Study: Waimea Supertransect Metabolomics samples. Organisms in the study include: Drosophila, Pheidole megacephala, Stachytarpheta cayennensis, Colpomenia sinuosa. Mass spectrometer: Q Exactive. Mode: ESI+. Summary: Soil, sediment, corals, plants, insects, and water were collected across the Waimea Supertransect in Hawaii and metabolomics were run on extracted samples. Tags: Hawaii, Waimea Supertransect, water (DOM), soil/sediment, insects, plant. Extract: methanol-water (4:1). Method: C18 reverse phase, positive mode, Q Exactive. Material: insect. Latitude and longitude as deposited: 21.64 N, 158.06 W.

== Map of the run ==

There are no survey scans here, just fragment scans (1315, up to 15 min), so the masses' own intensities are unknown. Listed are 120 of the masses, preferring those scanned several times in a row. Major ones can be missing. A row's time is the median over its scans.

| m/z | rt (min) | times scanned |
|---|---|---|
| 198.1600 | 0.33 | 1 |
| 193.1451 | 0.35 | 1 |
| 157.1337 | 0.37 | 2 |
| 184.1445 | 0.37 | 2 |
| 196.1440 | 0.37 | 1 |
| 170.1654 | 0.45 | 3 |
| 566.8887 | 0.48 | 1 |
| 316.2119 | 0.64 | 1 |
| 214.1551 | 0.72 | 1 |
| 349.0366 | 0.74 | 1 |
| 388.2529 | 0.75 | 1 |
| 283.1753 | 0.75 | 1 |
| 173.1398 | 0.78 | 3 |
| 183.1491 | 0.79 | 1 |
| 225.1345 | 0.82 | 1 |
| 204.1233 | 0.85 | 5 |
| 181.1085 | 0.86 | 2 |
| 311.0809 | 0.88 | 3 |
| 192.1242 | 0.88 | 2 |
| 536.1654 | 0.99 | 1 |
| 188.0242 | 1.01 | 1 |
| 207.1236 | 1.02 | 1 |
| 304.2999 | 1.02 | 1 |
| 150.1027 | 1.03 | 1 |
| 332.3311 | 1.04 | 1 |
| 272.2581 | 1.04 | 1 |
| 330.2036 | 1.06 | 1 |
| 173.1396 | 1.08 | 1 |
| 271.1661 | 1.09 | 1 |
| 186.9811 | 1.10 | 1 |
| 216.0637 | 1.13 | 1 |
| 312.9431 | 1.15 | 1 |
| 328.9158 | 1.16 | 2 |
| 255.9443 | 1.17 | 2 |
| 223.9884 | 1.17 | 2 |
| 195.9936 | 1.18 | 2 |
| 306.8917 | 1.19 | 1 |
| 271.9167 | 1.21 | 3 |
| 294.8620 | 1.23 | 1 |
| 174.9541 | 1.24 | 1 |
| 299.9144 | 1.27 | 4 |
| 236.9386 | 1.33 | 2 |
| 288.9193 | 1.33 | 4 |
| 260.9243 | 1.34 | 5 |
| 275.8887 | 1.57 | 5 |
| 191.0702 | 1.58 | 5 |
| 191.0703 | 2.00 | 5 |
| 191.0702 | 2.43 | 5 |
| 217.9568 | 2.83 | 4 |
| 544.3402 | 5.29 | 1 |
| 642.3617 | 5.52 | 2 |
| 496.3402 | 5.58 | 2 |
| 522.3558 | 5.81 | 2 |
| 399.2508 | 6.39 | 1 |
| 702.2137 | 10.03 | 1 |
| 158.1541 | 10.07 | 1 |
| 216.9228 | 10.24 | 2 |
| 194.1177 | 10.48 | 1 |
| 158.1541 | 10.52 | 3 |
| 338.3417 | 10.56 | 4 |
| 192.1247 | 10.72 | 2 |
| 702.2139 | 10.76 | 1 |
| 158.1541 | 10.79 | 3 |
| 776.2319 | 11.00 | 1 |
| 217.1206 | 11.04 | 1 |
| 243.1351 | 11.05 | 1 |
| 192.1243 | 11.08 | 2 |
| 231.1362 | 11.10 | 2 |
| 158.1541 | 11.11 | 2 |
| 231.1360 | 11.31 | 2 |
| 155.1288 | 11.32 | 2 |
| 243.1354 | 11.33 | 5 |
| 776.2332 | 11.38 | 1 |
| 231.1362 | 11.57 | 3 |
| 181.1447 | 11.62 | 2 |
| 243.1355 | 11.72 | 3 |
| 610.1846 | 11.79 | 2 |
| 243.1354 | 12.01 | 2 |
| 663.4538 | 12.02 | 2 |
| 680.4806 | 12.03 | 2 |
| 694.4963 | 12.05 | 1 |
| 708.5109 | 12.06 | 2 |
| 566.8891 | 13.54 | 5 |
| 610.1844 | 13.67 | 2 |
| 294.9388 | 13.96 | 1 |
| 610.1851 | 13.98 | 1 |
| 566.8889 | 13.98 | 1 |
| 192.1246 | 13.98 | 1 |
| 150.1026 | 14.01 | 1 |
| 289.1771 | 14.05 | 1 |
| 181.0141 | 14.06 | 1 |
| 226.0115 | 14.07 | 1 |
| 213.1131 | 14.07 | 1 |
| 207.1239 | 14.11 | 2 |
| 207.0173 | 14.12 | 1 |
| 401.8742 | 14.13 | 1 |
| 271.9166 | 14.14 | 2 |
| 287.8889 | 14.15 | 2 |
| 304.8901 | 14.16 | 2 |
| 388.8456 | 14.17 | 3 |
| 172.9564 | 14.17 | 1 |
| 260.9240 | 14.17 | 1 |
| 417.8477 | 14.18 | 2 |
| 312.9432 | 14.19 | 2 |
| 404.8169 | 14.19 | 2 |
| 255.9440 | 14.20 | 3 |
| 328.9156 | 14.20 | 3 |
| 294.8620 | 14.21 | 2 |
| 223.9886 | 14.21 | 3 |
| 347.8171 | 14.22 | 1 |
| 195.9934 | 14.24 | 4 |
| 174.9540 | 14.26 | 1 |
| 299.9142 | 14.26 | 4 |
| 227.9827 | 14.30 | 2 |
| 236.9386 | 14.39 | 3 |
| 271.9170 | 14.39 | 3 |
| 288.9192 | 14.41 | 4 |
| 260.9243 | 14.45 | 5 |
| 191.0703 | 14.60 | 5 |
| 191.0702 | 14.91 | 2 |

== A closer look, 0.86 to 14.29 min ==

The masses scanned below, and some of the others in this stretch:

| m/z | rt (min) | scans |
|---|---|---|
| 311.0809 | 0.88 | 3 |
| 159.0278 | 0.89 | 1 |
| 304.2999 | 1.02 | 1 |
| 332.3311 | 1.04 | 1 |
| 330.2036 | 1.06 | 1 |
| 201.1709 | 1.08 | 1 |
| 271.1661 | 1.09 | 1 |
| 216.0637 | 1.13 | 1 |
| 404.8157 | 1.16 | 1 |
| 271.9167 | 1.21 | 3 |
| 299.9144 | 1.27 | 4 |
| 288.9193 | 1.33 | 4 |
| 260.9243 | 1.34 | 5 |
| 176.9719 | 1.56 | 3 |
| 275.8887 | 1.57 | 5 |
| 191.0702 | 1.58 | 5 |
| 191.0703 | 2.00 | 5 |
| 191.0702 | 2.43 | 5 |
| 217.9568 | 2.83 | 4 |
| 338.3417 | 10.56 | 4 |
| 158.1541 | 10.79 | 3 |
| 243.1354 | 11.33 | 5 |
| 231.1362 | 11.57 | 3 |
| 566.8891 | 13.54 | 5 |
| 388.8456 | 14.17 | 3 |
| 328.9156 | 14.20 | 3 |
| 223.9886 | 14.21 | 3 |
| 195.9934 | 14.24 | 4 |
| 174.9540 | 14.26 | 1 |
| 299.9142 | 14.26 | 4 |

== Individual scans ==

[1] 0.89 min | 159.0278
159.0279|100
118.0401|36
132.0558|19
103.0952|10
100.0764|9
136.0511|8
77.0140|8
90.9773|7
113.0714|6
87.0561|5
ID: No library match. No confident formula.

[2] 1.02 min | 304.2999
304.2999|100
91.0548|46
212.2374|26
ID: [M]+ of C21H38N: Benzododecinium, CCCCCCCCCCCC[N+](C)(C)Cc1ccccc1, or an isomer much like it.
Peak formulas, by exact mass:
  91.0548 C7H7+
  212.2374 C14H30N+ (loss of C7H8)
  304.2999 C21H38N+ precursor
Ranked candidates for C21H38N [M]+:
  Benzododecinium, CCCCCCCCCCCC[N+](C)(C)Cc1ccccc1 (0.48)
  not listed (0.52)

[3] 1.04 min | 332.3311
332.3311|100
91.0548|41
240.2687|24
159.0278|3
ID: [M]+ of C23H42N; a weak lead is Benzyl-dimethyl-tetradecylammonium, CCCCCCCCCCCCCC[N+](C)(C)Cc1ccccc1 or something close to it. Class: Benzene and substituted derivatives.
Peak formulas, by exact mass:
  91.0548 C7H7+
  240.2687 C16H34N+ (loss of C7H8)
  332.3311 C23H42N+ precursor

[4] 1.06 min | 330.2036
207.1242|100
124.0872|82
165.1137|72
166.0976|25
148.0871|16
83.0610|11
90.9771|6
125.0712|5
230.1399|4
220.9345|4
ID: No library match. Formula candidates: C16H24N7O+, score 0.14. Fragments with one fitting formula: 166.0976 C8H12N3O+, 125.0712 C6H9N2O+, 124.0872 C6H10N3+, 83.0610 C4H7N2+.

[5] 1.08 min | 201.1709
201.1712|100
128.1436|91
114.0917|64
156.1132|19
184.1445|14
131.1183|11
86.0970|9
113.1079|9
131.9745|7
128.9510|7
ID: Likely formula C9H20N4O ([M+H]+, ion C9H21N4O+).
Peak formulas, by exact mass:
  86.0970 C5H12N+ (loss of C4H9N3O)
  113.1079 C6H13N2+ (loss of C3H8N2O)
  114.0917 C6H12NO+ (loss of C3H9N3)
  128.1436 C8H18N+ (loss of CH3N3O)
  131.1183 C6H15N2O+ (loss of C3H6N2)
  156.1132 C7H14N3O+ (loss of C2H7N)
  184.1445 C9H18N3O+ (loss of NH3)
  201.1712 C9H21N4O+ precursor

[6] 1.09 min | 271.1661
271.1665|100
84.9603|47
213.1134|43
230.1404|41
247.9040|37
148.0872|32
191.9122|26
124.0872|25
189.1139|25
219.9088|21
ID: Tentative composition C14H19N6+. This ion alone may not settle the call.

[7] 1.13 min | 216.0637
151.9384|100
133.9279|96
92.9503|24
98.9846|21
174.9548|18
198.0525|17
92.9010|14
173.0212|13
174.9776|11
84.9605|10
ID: Tentative composition C10H11NNaO3+. This ion alone may not settle the call. Some main peaks are unassigned, so the spectrum may be mixed.

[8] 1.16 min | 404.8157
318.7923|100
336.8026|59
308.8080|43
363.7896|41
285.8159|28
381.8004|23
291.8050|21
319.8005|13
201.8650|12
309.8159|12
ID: Likely inorganic or metal-containing ion.

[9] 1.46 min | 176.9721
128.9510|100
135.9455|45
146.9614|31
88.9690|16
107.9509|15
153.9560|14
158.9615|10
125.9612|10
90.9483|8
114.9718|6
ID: Likely inorganic or metal-containing ion.

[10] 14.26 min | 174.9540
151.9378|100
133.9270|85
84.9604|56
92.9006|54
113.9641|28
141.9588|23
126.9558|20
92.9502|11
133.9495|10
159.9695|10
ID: Likely inorganic or metal-containing ion.

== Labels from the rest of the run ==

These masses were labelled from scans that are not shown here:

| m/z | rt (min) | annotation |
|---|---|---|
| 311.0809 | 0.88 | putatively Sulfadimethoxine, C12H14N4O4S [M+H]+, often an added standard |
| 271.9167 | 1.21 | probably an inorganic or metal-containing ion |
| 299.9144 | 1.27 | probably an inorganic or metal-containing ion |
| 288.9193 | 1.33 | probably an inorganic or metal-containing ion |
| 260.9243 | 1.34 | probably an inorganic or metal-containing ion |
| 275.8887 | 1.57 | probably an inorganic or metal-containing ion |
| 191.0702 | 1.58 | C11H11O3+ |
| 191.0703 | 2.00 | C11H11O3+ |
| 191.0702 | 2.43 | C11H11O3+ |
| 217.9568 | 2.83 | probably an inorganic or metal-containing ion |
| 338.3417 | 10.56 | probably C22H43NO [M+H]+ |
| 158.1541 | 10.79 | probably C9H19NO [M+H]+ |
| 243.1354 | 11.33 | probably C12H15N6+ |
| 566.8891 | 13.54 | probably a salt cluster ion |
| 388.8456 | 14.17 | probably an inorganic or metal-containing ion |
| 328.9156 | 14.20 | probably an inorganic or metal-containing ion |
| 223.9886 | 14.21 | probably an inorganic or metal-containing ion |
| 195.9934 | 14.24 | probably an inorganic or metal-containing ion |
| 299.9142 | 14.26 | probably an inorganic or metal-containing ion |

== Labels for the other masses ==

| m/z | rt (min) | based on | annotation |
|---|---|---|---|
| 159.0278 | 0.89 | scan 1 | not assigned |
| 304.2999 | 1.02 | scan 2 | Benzododecinium or an isomer, C21H38N [M]+, usually a lab contaminant |
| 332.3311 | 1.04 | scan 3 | tentatively Benzyl-dimethyl-tetradecylammonium or an isomer, C23H42N [M]+, usually a lab contaminant |
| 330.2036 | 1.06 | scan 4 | not assigned |
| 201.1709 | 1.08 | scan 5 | probably C9H20N4O [M+H]+ |
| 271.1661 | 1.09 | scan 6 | tentatively C14H19N6+ |
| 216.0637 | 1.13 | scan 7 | tentatively C10H11NNaO3+ (the spectrum may be mixed) |
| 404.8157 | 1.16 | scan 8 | probably an inorganic or metal-containing ion |
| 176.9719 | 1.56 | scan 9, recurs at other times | probably an inorganic or metal-containing ion (perhaps background, or a peak's tail) |
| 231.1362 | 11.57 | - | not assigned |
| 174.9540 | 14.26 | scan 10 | probably an inorganic or metal-containing ion |